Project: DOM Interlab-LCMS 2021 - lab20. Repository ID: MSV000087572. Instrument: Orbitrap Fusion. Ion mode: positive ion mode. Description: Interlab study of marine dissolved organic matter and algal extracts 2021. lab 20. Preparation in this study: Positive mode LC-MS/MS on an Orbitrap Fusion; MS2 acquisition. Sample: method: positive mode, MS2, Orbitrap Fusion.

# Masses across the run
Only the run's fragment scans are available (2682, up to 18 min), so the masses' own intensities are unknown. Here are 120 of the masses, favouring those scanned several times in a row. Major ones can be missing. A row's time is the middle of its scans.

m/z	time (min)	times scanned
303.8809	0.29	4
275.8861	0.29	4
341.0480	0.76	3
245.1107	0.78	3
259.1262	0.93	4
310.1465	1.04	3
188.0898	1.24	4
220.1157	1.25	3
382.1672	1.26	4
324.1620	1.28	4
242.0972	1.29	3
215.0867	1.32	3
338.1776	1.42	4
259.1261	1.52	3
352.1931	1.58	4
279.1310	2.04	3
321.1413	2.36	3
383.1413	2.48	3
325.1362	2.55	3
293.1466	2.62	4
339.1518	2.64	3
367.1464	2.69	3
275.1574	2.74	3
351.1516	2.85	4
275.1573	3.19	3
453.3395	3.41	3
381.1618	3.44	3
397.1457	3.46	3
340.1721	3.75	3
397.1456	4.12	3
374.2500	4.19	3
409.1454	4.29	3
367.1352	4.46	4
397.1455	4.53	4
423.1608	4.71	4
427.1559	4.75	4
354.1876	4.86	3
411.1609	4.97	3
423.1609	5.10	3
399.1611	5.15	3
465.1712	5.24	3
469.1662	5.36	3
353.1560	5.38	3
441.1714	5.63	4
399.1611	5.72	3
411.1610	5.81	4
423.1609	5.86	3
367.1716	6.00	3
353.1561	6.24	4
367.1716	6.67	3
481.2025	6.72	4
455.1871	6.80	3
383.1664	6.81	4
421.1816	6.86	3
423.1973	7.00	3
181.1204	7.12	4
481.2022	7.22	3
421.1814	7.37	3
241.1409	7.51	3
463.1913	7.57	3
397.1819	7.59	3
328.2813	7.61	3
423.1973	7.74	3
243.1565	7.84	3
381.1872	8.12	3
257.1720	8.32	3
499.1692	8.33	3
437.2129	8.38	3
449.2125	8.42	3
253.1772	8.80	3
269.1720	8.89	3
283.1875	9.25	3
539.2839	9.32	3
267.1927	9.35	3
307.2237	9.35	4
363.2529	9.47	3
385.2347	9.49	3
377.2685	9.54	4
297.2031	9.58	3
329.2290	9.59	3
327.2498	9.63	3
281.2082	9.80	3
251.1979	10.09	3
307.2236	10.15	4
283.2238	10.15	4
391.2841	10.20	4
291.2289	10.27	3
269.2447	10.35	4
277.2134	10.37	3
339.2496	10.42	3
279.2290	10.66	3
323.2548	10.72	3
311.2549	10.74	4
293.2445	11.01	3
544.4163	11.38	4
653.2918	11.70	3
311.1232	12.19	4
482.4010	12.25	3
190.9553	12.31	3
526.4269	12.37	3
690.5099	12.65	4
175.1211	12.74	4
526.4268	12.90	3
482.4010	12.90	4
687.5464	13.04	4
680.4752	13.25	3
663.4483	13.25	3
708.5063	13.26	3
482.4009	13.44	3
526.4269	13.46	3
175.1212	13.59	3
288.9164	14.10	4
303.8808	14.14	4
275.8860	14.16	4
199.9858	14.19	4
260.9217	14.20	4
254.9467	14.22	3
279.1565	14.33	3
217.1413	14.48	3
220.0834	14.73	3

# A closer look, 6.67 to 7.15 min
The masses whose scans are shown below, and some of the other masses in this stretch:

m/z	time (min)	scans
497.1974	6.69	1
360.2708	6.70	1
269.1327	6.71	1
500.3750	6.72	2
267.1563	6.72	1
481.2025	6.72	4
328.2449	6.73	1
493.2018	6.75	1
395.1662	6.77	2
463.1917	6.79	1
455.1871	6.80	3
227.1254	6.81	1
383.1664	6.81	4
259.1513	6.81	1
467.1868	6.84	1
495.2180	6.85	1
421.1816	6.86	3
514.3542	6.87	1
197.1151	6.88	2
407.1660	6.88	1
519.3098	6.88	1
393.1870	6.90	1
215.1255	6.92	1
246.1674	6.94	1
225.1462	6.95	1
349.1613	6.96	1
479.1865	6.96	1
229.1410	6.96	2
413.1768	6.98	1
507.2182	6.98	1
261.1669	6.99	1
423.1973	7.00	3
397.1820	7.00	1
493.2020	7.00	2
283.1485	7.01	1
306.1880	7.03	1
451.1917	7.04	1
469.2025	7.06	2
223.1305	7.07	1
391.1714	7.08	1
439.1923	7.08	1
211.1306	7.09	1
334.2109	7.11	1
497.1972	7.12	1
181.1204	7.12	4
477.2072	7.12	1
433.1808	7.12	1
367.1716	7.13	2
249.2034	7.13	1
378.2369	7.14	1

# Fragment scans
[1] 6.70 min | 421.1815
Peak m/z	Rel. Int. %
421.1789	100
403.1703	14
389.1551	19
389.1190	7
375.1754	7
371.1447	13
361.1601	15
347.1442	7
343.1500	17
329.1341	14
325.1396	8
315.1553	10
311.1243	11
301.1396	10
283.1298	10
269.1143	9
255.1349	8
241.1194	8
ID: The ion is C22H29O8+.
Fragment ions: 241.1194 = C16H17O2+ loss of C6H12O6; 255.1349 = C17H19O2+ loss of C5H10O6; 269.1143 = C17H17O3+ loss of C5H12O5; 283.1298 = C18H19O3+ loss of C4H10O5; 301.1396 = C18H21O4+ loss of C4H8O4; 311.1243 = C19H19O4+; 315.1553 = C19H23O4+ loss of C3H6O4; 325.1396 = C20H21O4+; 329.1341 = C19H21O5+ loss of C3H8O3; 343.1500 = C20H23O5+ loss of C2H6O3; 347.1442 = C19H23O6+ loss of C3H6O2; 361.1601 = C20H25O6+ loss of C2H4O2; 371.1447 = C21H23O6+; 375.1754 = C21H27O6+ loss of CH2O2; 389.1551 = C21H25O7+ loss of CH4O; 403.1703 = C22H27O7+ loss of H2O; 421.1789 = C22H29O8+ (precursor)

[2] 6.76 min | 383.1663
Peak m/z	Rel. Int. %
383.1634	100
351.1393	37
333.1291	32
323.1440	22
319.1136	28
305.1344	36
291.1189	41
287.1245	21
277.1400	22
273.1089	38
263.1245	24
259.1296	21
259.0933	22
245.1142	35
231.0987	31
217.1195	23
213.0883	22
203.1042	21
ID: C19H27O8+; most likely C19H26O8 as [M+H]+. No structure assigned.
Fragment ions: 203.1042 = C13H15O2+ loss of C6H12O6; 217.1195 = C14H17O2+ loss of C5H10O6; 231.0987 = C14H15O3+ loss of C5H12O5; 245.1142 = C15H17O3+ loss of C4H10O5; 259.1296 = C16H19O3+ loss of C3H8O5; 263.1245 = C15H19O4+ loss of C4H8O4; 273.1089 = C16H17O4+; 277.1400 = C16H21O4+ loss of C3H6O4; 287.1245 = C17H19O4+; 291.1189 = C16H19O5+ loss of C3H8O3; 305.1344 = C17H21O5+ loss of C2H6O3; 319.1136 = C17H19O6+; 323.1440 = C17H23O6+ loss of C2H4O2; 333.1291 = C18H21O6+; 351.1393 = C18H23O7+ loss of CH4O; 383.1634 = C19H27O8+ (precursor)

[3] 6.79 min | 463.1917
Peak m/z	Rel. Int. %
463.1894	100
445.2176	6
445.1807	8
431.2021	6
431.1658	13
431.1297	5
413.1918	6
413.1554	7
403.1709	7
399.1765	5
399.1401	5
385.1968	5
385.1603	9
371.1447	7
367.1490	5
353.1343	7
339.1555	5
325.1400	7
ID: The ion is C24H31O9+.
Fragment ions: 325.1400 = C20H21O4+ loss of C4H10O5; 339.1555 = C21H23O4+ loss of C3H8O5; 353.1343 = C21H21O5+; 367.1490 = C22H23O5+; 371.1447 = C21H23O6+ loss of C3H8O3; 385.1603 = C22H25O6+ loss of C2H6O3; 385.1968 = C23H29O5+ loss of CH2O4; 399.1401 = C22H23O7+; 399.1765 = C23H27O6+ loss of CH2O2 + H2O; 403.1709 = C22H27O7+ loss of C2H4O2; 413.1554 = C23H25O7+; 431.1658 = C23H27O8+ loss of CH4O; 445.1807 = C24H29O8+ loss of H2O; 463.1894 = C24H31O9+ (precursor)

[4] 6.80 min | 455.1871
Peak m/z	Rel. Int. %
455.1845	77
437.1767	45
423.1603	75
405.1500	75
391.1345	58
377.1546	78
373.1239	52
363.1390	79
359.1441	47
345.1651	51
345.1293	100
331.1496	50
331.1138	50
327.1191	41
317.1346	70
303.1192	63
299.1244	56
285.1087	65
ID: C22H31O10+; most likely C22H30O10 as [M+H]+. No structure assigned.
Fragment ions: 303.1192 = C17H19O5+ loss of C5H12O5; 317.1346 = C18H21O5+ loss of C4H10O5; 327.1191 = C19H19O5+; 331.1496 = C19H23O5+ loss of C3H8O5; 345.1293 = C19H21O6+; 345.1651 = C20H25O5+ loss of C2H6O5; 359.1441 = C20H23O6+; 363.1390 = C19H23O7+ loss of C3H8O3; 373.1239 = C20H21O7+; 377.1546 = C20H25O7+ loss of C2H6O3; 391.1345 = C20H23O8+; 405.1500 = C21H25O8+; 423.1603 = C21H27O9+ loss of CH4O; 437.1767 = C22H29O9+ loss of H2O; 455.1845 = C22H31O10+ (precursor)

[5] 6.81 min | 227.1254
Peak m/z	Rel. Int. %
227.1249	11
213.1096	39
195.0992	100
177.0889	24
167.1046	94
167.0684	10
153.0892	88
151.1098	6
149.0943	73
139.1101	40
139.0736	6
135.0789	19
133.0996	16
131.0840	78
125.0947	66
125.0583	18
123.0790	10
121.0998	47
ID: The ion is C12H19O4+.
Fragment ions: 121.0998 = C9H13+ loss of C3H6O4; 123.0790 = C8H11O+ loss of C4H8O3; 125.0583 = C7H9O2+ loss of C5H10O2; 125.0947 = C8H13O+ loss of C4H6O3; 131.0840 = C10H11+; 133.0996 = C10H13+ loss of C2H6O4; 135.0789 = C9H11O+ loss of C3H8O3; 139.0736 = C8H11O2+ loss of C4H8O2; 139.1101 = C9H15O+ loss of C3H4O3; 149.0943 = C10H13O+ loss of C2H6O3; 151.1098 = C10H15O+ loss of C2H4O3; 153.0892 = C9H13O2+ loss of C3H6O2; 167.0684 = C9H11O3+ loss of C3H8O; 167.1046 = C10H15O2+ loss of C2H4O2; 177.0889 = C11H13O2+; 195.0992 = C11H15O3+ loss of CH4O; 213.1096 = C11H17O4+ loss of CH2; 227.1249 = C12H19O4+ (precursor)

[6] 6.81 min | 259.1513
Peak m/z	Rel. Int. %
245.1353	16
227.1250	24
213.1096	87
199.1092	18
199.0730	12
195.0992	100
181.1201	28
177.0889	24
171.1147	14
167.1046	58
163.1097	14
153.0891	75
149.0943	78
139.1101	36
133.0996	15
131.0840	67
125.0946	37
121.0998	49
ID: C13H23O5+; most likely C13H22O5 as [M+H]+. No structure assigned.
Fragment ions: 121.0998 = C9H13+ loss of C4H10O5; 125.0946 = C8H13O+ loss of C5H10O4; 131.0840 = C10H11+; 133.0996 = C10H13+; 139.1101 = C9H15O+ loss of C4H8O4; 149.0943 = C10H13O+; 153.0891 = C9H13O2+ loss of C4H10O3; 163.1097 = C11H15O+; 167.1046 = C10H15O2+ loss of C3H8O3; 177.0889 = C11H13O2+; 181.1201 = C11H17O2+ loss of C2H6O3; 195.0992 = C11H15O3+; 213.1096 = C11H17O4+ loss of C2H6O; 227.1250 = C12H19O4+ loss of CH4O; 245.1353 = C12H21O5+ loss of CH2

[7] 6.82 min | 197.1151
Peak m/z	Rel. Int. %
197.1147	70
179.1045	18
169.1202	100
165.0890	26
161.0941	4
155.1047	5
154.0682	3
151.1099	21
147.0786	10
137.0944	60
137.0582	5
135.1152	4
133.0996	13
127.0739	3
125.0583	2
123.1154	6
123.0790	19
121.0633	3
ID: The ion is C11H17O3+.
Fragment ions: 123.0790 = C8H11O+ loss of C3H6O2; 123.1154 = C9H15+ loss of C2H2O3; 133.0996 = C10H13+ loss of CH2O2 + H2O; 135.1152 = C10H15+ loss of CH2O3; 137.0582 = C8H9O2+ loss of C3H8O; 137.0944 = C9H13O+ loss of C2H4O2; 147.0786 = C10H11O+; 151.1099 = C10H15O+ loss of CH2O2; 155.1047 = C9H15O2+ loss of C2H2O; 165.0890 = C10H13O2+ loss of CH4O; 169.1202 = C10H17O2+ loss of CO; 179.1045 = C11H15O2+ loss of H2O; 197.1147 = C11H17O3+ (precursor)

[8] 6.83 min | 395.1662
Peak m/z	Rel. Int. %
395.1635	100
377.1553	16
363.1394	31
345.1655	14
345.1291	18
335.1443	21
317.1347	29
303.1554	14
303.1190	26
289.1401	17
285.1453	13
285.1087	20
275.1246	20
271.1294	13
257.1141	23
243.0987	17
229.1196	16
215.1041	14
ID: The ion is C20H27O8+.
Fragment ions: 215.1041 = C14H15O2+ loss of C6H12O6; 229.1196 = C15H17O2+ loss of C5H10O6; 243.0987 = C15H15O3+ loss of C5H12O5; 257.1141 = C16H17O3+ loss of C4H10O5; 271.1294 = C17H19O3+ loss of C3H8O5; 275.1246 = C16H19O4+ loss of C4H8O4; 285.1087 = C17H17O4+; 285.1453 = C18H21O3+ loss of C2H6O5; 289.1401 = C17H21O4+ loss of C3H6O4; 303.1190 = C17H19O5+ loss of C3H8O3; 303.1554 = C18H23O4+ loss of C2H4O4; 317.1347 = C18H21O5+ loss of C2H6O3; 335.1443 = C18H23O6+ loss of C2H4O2; 345.1291 = C19H21O6+; 363.1394 = C19H23O7+ loss of CH4O; 377.1553 = C20H25O7+ loss of H2O; 395.1635 = C20H27O8+ (precursor)

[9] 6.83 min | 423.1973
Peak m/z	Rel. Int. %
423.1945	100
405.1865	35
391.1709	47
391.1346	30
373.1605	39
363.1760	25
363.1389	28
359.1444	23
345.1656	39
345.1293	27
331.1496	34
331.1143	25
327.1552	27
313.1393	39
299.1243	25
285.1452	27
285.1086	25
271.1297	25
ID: C22H31O8+; most likely C22H30O8 as [M+H]+. No structure assigned.
Fragment ions: 271.1297 = C17H19O3+ loss of C5H12O5; 285.1452 = C18H21O3+ loss of C4H10O5; 313.1393 = C19H21O4+; 327.1552 = C20H23O4+; 331.1496 = C19H23O5+ loss of C3H8O3; 345.1293 = C19H21O6+; 345.1656 = C20H25O5+ loss of C2H6O3; 359.1444 = C20H23O6+; 363.1389 = C19H23O7+ loss of C3H8O; 363.1760 = C20H27O6+ loss of C2H4O2; 373.1605 = C21H25O6+; 391.1709 = C21H27O7+ loss of CH4O; 405.1865 = C22H29O7+ loss of H2O; 423.1945 = C22H31O8+ (precursor)

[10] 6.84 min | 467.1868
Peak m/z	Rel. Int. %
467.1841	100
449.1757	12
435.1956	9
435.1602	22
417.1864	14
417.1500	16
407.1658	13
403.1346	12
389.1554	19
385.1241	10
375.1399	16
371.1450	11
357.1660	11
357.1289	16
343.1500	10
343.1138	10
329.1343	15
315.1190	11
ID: The ion is C23H31O10+.
Fragment ions: 315.1190 = C18H19O5+ loss of C5H12O5; 329.1343 = C19H21O5+ loss of C4H10O5; 343.1500 = C20H23O5+ loss of C3H8O5; 357.1289 = C20H21O6+; 357.1660 = C21H25O5+ loss of C2H6O5; 371.1450 = C21H23O6+; 375.1399 = C20H23O7+ loss of C3H8O3; 385.1241 = C21H21O7+; 389.1554 = C21H25O7+ loss of C2H6O3; 403.1346 = C21H23O8+; 407.1658 = C21H27O8+ loss of C2H4O2; 417.1500 = C22H25O8+; 435.1602 = C22H27O9+ loss of CH4O; 449.1757 = C23H29O9+ loss of H2O; 467.1841 = C23H31O10+ (precursor)

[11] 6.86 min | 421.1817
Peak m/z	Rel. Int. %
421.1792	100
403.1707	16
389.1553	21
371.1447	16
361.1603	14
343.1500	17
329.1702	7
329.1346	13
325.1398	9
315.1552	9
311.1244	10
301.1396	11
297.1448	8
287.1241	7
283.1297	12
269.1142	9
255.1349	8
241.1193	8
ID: The ion is C22H29O8+.
Fragment ions: 241.1193 = C16H17O2+ loss of C6H12O6; 255.1349 = C17H19O2+ loss of C5H10O6; 269.1142 = C17H17O3+ loss of C5H12O5; 283.1297 = C18H19O3+ loss of C4H10O5; 287.1241 = C17H19O4+ loss of C5H10O4; 297.1448 = C19H21O3+ loss of C3H8O5; 301.1396 = C18H21O4+ loss of C4H8O4; 311.1244 = C19H19O4+; 315.1552 = C19H23O4+ loss of C3H6O4; 325.1398 = C20H21O4+; 329.1346 = C19H21O5+ loss of C3H8O3; 329.1702 = C20H25O4+ loss of C2H4O4; 343.1500 = C20H23O5+ loss of C2H6O3; 361.1603 = C20H25O6+ loss of C2H4O2; 371.1447 = C21H23O6+; 389.1553 = C21H25O7+ loss of CH4O; 403.1707 = C22H27O7+ loss of H2O; 421.1792 = C22H29O8+ (precursor)

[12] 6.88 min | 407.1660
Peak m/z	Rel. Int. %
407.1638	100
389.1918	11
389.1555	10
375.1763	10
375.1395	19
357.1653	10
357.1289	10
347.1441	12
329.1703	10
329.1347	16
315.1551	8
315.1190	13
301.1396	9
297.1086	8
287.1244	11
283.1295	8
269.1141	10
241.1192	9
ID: The ion is C21H27O8+.
Fragment ions: 241.1192 = C16H17O2+ loss of C5H10O6; 269.1141 = C17H17O3+ loss of C4H10O5; 283.1295 = C18H19O3+ loss of C3H8O5; 287.1244 = C17H19O4+ loss of C4H8O4; 297.1086 = C18H17O4+; 301.1396 = C18H21O4+ loss of C3H6O4; 315.1190 = C18H19O5+ loss of C3H8O3; 315.1551 = C19H23O4+ loss of C2H4O4; 329.1347 = C19H21O5+ loss of C2H6O3; 329.1703 = C20H25O4+ loss of CH2O4; 347.1441 = C19H23O6+ loss of C2H4O2; 357.1289 = C20H21O6+; 375.1395 = C20H23O7+ loss of CH4O; 389.1555 = C21H25O7+ loss of H2O; 407.1638 = C21H27O8+ (precursor)

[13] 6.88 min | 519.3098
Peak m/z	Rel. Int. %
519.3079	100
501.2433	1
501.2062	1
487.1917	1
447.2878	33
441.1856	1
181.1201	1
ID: Tentative formulas, best first: C30H47O5S+, score 0.13.

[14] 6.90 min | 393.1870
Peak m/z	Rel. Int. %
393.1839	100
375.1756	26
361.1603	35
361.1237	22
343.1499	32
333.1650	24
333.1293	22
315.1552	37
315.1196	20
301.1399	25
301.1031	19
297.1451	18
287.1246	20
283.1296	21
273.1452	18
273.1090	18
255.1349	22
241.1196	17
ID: The ion is C21H29O7+.
Fragment ions: 241.1196 = C16H17O2+ loss of C5H12O5; 255.1349 = C17H19O2+ loss of C4H10O5; 273.1090 = C16H17O4+ loss of C5H12O3; 273.1452 = C17H21O3+ loss of C4H8O4; 283.1296 = C18H19O3+; 287.1246 = C17H19O4+ loss of C4H10O3; 297.1451 = C19H21O3+; 301.1399 = C18H21O4+ loss of C3H8O3; 315.1196 = C18H19O5+; 315.1552 = C19H23O4+ loss of C2H6O3; 333.1293 = C18H21O6+ loss of C3H8O; 333.1650 = C19H25O5+ loss of C2H4O2; 343.1499 = C20H23O5+; 361.1603 = C20H25O6+ loss of CH4O; 375.1756 = C21H27O6+ loss of H2O; 393.1839 = C21H29O7+ (precursor)

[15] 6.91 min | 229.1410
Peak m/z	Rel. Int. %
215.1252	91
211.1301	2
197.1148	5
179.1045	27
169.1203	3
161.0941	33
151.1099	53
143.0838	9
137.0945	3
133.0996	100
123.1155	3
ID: C12H21O4+; most likely C12H20O4 as [M+H]+. No structure assigned.
Fragment ions: 133.0996 = C10H13+; 143.0838 = C11H11+; 151.1099 = C10H15O+ loss of C2H6O3; 161.0941 = C11H13O+; 179.1045 = C11H15O2+; 197.1148 = C11H17O3+ loss of CH4O; 215.1252 = C11H19O4+ loss of CH2

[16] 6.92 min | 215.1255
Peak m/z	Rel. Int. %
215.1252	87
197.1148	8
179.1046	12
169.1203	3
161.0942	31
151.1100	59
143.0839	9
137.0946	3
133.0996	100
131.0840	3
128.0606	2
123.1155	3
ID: The ion is C11H19O4+.
Fragment ions: 133.0996 = C10H13+; 143.0839 = C11H11+; 151.1100 = C10H15O+ loss of CH2O2 + H2O; 161.0942 = C11H13O+ loss of 3 H2O; 179.1046 = C11H15O2+ loss of 2 H2O; 197.1148 = C11H17O3+ loss of H2O; 215.1252 = C11H19O4+ (precursor)

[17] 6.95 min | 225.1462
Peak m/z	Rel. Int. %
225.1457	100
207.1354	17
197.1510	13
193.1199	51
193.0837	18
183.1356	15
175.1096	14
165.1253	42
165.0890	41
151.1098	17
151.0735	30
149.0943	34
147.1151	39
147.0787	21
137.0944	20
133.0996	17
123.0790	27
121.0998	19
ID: The ion is C13H21O3+.
Fragment ions: 121.0998 = C9H13+ loss of C4H8O3; 123.0790 = C8H11O+ loss of C5H10O2; 133.0996 = C10H13+ loss of C3H8O3; 137.0944 = C9H13O+ loss of C4H8O2; 147.0787 = C10H11O+; 147.1151 = C11H15+ loss of C2H6O3; 149.0943 = C10H13O+ loss of C3H8O2; 151.0735 = C9H11O2+ loss of C4H10O; 151.1098 = C10H15O+ loss of C3H6O2; 165.0890 = C10H13O2+ loss of C3H8O; 165.1253 = C11H17O+ loss of C2H4O2; 175.1096 = C12H15O+; 183.1356 = C11H19O2+ loss of C2H2O; 193.1199 = C12H17O2+ loss of CH4O; 197.1510 = C12H21O2+ loss of CO; 207.1354 = C13H19O2+ loss of H2O; 225.1457 = C13H21O3+ (precursor)

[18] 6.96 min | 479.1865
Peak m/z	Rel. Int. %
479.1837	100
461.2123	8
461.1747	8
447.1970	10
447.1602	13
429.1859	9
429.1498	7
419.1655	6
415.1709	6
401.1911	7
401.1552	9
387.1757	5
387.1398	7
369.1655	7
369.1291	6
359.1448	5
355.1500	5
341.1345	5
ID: C24H31O10+; most likely C24H30O10 as [M+H]+. No structure assigned.
Fragment ions: 341.1345 = C20H21O5+ loss of C4H10O5; 355.1500 = C21H23O5+ loss of C3H8O5; 359.1448 = C20H23O6+ loss of C4H8O4; 369.1291 = C21H21O6+; 369.1655 = C22H25O5+ loss of C2H6O5; 387.1398 = C21H23O7+ loss of C3H8O3; 387.1757 = C22H27O6+ loss of C2H4O4; 401.1552 = C22H25O7+ loss of C2H6O3; 401.1911 = C23H29O6+ loss of CH2O4; 415.1709 = C23H27O7+ loss of CH2O2 + H2O; 419.1655 = C22H27O8+ loss of C2H4O2; 429.1498 = C23H25O8+; 447.1602 = C23H27O9+ loss of CH4O; 461.1747 = C24H29O9+ loss of H2O; 479.1837 = C24H31O10+ (precursor)

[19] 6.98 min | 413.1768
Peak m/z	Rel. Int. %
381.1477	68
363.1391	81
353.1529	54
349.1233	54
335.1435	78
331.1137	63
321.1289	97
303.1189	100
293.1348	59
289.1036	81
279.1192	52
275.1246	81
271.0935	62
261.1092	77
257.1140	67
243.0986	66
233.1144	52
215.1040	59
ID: C20H29O9+; most likely C20H28O9 as [M+H]+. No structure assigned.
Fragment ions: 215.1040 = C14H15O2+ loss of C6H14O7; 233.1144 = C14H17O3+ loss of C6H12O6; 261.1092 = C15H17O4+ loss of C5H12O5; 275.1246 = C16H19O4+ loss of C4H10O5; 279.1192 = C15H19O5+ loss of C5H10O4; 293.1348 = C16H21O5+ loss of C4H8O4; 303.1189 = C17H19O5+; 321.1289 = C17H21O6+ loss of C3H8O3; 331.1137 = C18H19O6+; 349.1233 = C18H21O7+; 363.1391 = C19H23O7+

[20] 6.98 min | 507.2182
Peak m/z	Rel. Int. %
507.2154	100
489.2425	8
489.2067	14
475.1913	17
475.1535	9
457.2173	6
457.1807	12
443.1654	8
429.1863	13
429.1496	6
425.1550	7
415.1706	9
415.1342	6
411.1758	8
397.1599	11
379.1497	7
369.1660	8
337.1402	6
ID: Best ion formula, uncertain: C26H35O10+.
Fragment ions: 369.1660 = C22H25O5+ loss of C4H10O5; 379.1497 = C23H23O5+; 397.1599 = C23H25O6+; 411.1758 = C24H27O6+; 415.1706 = C23H27O7+ loss of C3H8O3; 425.1550 = C24H25O7+; 429.1496 = C23H25O8+; 429.1863 = C24H29O7+ loss of C2H6O3; 443.1654 = C24H27O8+; 457.1807 = C25H29O8+; 475.1913 = C25H31O9+ loss of CH4O; 489.2067 = C26H33O9+ loss of H2O; 507.2154 = C26H35O10+ (precursor)

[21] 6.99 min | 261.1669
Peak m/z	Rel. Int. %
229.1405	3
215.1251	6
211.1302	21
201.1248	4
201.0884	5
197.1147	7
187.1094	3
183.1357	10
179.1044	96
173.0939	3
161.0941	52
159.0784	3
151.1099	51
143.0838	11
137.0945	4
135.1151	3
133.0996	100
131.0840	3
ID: C13H25O5+; most likely C13H24O5 as [M+H]+. No structure assigned.
Fragment ions: 133.0996 = C10H13+; 143.0838 = C11H11+; 151.1099 = C10H15O+; 161.0941 = C11H13O+; 179.1044 = C11H15O2+; 183.1357 = C11H19O2+ loss of C2H6O3; 197.1147 = C11H17O3+; 211.1302 = C12H19O3+; 215.1251 = C11H19O4+ loss of C2H6O

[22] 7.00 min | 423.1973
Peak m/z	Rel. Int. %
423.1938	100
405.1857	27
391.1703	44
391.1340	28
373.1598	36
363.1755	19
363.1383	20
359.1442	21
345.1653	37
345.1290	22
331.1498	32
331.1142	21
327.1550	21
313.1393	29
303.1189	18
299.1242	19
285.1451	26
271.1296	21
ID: C22H31O8+; most likely C22H30O8 as [M+H]+. No structure assigned.
Fragment ions: 271.1296 = C17H19O3+ loss of C5H12O5; 285.1451 = C18H21O3+ loss of C4H10O5; 303.1189 = C17H19O5+ loss of C5H12O3; 313.1393 = C19H21O4+; 327.1550 = C20H23O4+; 331.1498 = C19H23O5+ loss of C3H8O3; 345.1290 = C19H21O6+; 345.1653 = C20H25O5+ loss of C2H6O3; 359.1442 = C20H23O6+; 363.1383 = C19H23O7+ loss of C3H8O; 363.1755 = C20H27O6+ loss of C2H4O2; 373.1598 = C21H25O6+; 391.1703 = C21H27O7+ loss of CH4O; 405.1857 = C22H29O7+ loss of H2O; 423.1938 = C22H31O8+ (precursor)

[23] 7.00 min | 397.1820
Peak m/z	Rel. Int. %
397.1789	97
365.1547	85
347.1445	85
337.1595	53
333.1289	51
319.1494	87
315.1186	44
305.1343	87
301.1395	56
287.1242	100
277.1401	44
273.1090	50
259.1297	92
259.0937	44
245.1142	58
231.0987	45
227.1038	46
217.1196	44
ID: C20H29O8+; most likely C20H28O8 as [M+H]+. No structure assigned.
Fragment ions: 217.1196 = C14H17O2+ loss of C6H12O6; 231.0987 = C14H15O3+ loss of C6H14O5; 245.1142 = C15H17O3+ loss of C5H12O5; 259.1297 = C16H19O3+ loss of C4H10O5; 277.1401 = C16H21O4+ loss of C4H8O4; 287.1242 = C17H19O4+; 301.1395 = C18H21O4+; 305.1343 = C17H21O5+ loss of C3H8O3; 315.1186 = C18H19O5+; 319.1494 = C18H23O5+ loss of C2H6O3; 333.1289 = C18H21O6+; 337.1595 = C18H25O6+ loss of C2H4O2; 347.1445 = C19H23O6+; 365.1547 = C19H25O7+ loss of CH4O; 397.1789 = C20H29O8+ (precursor)

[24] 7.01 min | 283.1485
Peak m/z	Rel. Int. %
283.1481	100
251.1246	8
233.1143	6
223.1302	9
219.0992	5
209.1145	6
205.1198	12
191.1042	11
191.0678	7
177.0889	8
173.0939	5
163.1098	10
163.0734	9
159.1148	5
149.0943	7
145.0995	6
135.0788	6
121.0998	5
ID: Elutes with scan 21, and together they fit one molecule, C13H24O5, as [M+H]+ there and [M+Na]+ here. The ion is then C13H24NaO5+.
Fragment ions: 121.0998 = C9H13+; 135.0788 = C9H11O+; 145.0995 = C11H13+; 149.0943 = C10H13O+; 159.1148 = C12H15+; 163.0734 = C10H11O2+; 163.1098 = C11H15O+; 173.0939 = C12H13O+; 177.0889 = C11H13O2+; 191.1042 = C12H15O2+; 205.1198 = C13H17O2+; 209.1145 = C12H17O3+; 223.1302 = C13H19O3+; 283.1481 = C13H24NaO5+ (precursor)

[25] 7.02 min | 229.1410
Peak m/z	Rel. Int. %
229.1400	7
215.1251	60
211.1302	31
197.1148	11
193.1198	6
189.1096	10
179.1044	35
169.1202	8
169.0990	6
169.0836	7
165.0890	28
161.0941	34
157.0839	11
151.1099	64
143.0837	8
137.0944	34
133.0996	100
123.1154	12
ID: The ion is C12H21O4+.
Fragment ions: 123.1154 = C9H15+ loss of C3H6O4; 133.0996 = C10H13+; 137.0944 = C9H13O+ loss of C3H8O3; 143.0837 = C11H11+; 151.1099 = C10H15O+ loss of C2H6O3; 157.0839 = C8H13O3+ loss of C4H8O; 161.0941 = C11H13O+; 165.0890 = C10H13O2+; 169.0836 = C9H13O3+ loss of C3H8O; 169.1202 = C10H17O2+ loss of C2H4O2; 179.1044 = C11H15O2+; 189.1096 = C9H17O4+ loss of C3H4; 193.1198 = C12H17O2+ loss of 2 H2O; 197.1148 = C11H17O3+ loss of CH4O; 211.1302 = C12H19O3+ loss of H2O; 215.1251 = C11H19O4+ loss of CH2; 229.1400 = C12H21O4+ (precursor)

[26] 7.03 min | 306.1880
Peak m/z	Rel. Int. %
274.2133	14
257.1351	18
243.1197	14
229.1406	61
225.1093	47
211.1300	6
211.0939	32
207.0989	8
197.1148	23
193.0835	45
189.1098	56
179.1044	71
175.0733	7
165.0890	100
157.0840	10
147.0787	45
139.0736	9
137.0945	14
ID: C14H28NO6+; most likely C14H24O6 as [M+NH4]+. No structure assigned.
Candidates for C14H24O6 [M+NH4]+, with the chance of each: trimethyl octane-1,1,8-tricarboxylate, COC(=O)CCCCCCCC(C(=O)OC)C(=O)OC 0.05; COC(=O)CCCCCCC(=O)CC(OC)C(=O)OC (in silico) 0.05; trimethyl octane-1,2,8-tricarboxylate, COC(=O)CCCCCCC(CC(=O)OC)C(=O)OC 0.03; not listed 0.87
Fragment ions: 137.0945 = C9H13O+; 139.0736 = C8H11O2+; 147.0787 = C10H11O+; 157.0840 = C8H13O3+ loss of C6H15NO3; 165.0890 = C10H13O2+; 175.0733 = C11H11O2+; 179.1044 = C11H15O2+; 189.1098 = C9H17O4+ loss of C5H11NO2; 193.0835 = C11H13O3+; 197.1148 = C11H17O3+; 207.0989 = C12H15O3+; 211.0939 = C11H15O4+; 211.1300 = C12H19O3+; 225.1093 = C12H17O4+; 229.1406 = C12H21O4+ loss of C2H7NO2; 243.1197 = C12H19O5+; 257.1351 = C13H21O5+

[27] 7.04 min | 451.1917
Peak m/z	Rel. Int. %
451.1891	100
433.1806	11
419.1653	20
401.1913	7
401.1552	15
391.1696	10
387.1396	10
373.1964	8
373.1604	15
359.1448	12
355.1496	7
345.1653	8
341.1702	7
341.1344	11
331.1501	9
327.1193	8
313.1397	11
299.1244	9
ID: The ion is C23H31O9+.
Fragment ions: 299.1244 = C18H19O4+ loss of C5H12O5; 313.1397 = C19H21O4+ loss of C4H10O5; 331.1501 = C19H23O5+ loss of C4H8O4; 341.1344 = C20H21O5+; 341.1702 = C21H25O4+ loss of C2H6O5; 345.1653 = C20H25O5+ loss of C3H6O4; 355.1496 = C21H23O5+; 359.1448 = C20H23O6+ loss of C3H8O3; 373.1604 = C21H25O6+ loss of C2H6O3; 373.1964 = C22H29O5+ loss of CH2O4; 387.1396 = C21H23O7+; 391.1696 = C21H27O7+ loss of C2H4O2; 401.1552 = C22H25O7+; 419.1653 = C22H27O8+ loss of CH4O; 433.1806 = C23H29O8+ loss of H2O; 451.1891 = C23H31O9+ (precursor)

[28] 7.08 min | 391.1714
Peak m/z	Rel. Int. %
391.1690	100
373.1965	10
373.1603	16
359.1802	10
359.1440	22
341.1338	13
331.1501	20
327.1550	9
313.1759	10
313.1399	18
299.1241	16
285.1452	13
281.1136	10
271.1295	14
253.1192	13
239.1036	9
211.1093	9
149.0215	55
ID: The ion is C21H27O7+.
Fragment ions: 149.0215 = C8H5O3+; 211.1093 = C15H15O+ loss of C6H12O6; 239.1036 = C16H15O2+ loss of C5H12O5; 253.1192 = C17H17O2+ loss of C4H10O5; 271.1295 = C17H19O3+ loss of C4H8O4; 281.1136 = C18H17O3+; 285.1452 = C18H21O3+ loss of C3H6O4; 299.1241 = C18H19O4+ loss of C3H8O3; 313.1399 = C19H21O4+ loss of C2H6O3; 313.1759 = C20H25O3+ loss of CH2O4; 327.1550 = C20H23O4+ loss of CH2O2 + H2O; 331.1501 = C19H23O5+ loss of C2H4O2; 341.1338 = C20H21O5+; 359.1440 = C20H23O6+ loss of CH4O; 373.1603 = C21H25O6+ loss of H2O; 391.1690 = C21H27O7+ (precursor)

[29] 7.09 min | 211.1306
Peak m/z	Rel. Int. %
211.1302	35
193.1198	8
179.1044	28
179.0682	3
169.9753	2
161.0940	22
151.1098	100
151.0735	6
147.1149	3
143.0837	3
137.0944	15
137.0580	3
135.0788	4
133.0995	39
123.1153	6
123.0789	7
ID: The ion is C12H19O3+.
Fragment ions: 123.0789 = C8H11O+ loss of C4H8O2; 123.1153 = C9H15+ loss of C3H4O3; 133.0995 = C10H13+ loss of C2H6O3; 135.0788 = C9H11O+ loss of C3H8O2; 137.0944 = C9H13O+ loss of C3H6O2; 151.0735 = C9H11O2+ loss of C3H8O; 151.1098 = C10H15O+ loss of C2H4O2; 161.0940 = C11H13O+; 179.1044 = C11H15O2+ loss of CH4O; 193.1198 = C12H17O2+ loss of H2O; 211.1302 = C12H19O3+ (precursor)

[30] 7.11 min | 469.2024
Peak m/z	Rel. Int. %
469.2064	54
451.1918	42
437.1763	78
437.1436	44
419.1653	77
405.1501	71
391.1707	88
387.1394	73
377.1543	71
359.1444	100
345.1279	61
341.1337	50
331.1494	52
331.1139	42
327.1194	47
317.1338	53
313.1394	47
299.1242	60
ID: C23H33O10+; most likely C23H32O10 as [M+H]+. No structure assigned.
Fragment ions: 317.1338 = C18H21O5+ loss of C5H12O5; 331.1494 = C19H23O5+ loss of C4H10O5; 341.1337 = C20H21O5+; 359.1444 = C20H23O6+; 377.1543 = C20H25O7+ loss of C3H8O3; 387.1394 = C21H23O7+; 391.1707 = C21H27O7+ loss of C2H6O3; 405.1501 = C21H25O8+; 419.1653 = C22H27O8+; 437.1763 = C22H29O9+ loss of CH4O; 451.1918 = C23H31O9+ loss of H2O; 469.2064 = C23H33O10+ (precursor)

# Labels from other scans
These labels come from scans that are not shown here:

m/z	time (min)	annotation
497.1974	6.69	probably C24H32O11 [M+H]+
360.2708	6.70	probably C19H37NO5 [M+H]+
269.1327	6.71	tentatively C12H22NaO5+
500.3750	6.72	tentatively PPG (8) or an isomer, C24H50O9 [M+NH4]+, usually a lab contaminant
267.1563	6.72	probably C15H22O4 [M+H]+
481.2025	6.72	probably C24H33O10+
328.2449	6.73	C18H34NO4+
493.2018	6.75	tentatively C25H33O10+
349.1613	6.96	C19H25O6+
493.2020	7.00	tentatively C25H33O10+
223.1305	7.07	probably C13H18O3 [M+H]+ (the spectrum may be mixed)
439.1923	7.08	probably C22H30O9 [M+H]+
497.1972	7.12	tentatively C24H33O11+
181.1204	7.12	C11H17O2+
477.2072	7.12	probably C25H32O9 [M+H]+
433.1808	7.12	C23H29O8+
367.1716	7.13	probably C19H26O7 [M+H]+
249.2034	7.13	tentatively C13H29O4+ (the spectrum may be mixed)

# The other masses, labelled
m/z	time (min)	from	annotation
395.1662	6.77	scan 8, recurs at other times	C20H27O8+ (perhaps background, or a peak's tail)
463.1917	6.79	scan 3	C24H31O9+
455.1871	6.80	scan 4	probably C22H30O10 [M+H]+
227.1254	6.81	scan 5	C12H19O4+
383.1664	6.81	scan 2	probably C19H26O8 [M+H]+
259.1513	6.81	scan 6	probably C13H22O5 [M+H]+
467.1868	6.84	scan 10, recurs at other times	C23H31O10+ (perhaps background, or a peak's tail)
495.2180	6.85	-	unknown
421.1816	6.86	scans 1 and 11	C22H29O8+
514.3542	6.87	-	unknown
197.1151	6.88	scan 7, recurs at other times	C11H17O3+ (perhaps background, or a peak's tail)
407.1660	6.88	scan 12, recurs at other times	C21H27O8+ (perhaps background, or a peak's tail)
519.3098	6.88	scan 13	unknown
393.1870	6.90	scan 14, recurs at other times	C21H29O7+ (perhaps background, or a peak's tail)
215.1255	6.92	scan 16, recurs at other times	C11H19O4+ (perhaps background, or a peak's tail)
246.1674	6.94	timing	probably [M+NH4]+ of the molecule that gives 229.1410 (C12H20O4)
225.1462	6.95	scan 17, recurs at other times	C13H21O3+ (perhaps background, or a peak's tail)
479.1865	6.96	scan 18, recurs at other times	probably C24H30O10 [M+H]+ (perhaps background, or a peak's tail)
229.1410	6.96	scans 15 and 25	probably C12H20O4 [M+H]+
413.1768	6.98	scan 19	probably C20H28O9 [M+H]+
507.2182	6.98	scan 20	tentatively C26H35O10+
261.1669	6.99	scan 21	probably C13H24O5 [M+H]+
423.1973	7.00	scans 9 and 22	probably C22H30O8 [M+H]+
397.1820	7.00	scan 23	probably C20H28O8 [M+H]+
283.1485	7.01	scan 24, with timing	probably [M+Na]+ of the molecule that gives 261.1669 (C13H24O5)
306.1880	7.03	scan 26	probably C14H24O6 [M+NH4]+
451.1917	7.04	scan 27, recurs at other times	C23H31O9+ (perhaps background, or a peak's tail)
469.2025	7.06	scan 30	probably C23H32O10 [M+H]+
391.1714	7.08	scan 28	C21H27O7+
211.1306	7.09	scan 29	C12H19O3+
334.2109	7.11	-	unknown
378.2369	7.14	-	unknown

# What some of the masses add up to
- At 6.96 min, 2 masses probably come from one molecule, C12H20O4: 229.1410 [M+H]+ and 246.1674 [M+NH4]+.
- At 6.99 min, 2 masses probably come from one molecule, C13H24O5: 261.1669 [M+H]+ and 283.1485 [M+Na]+.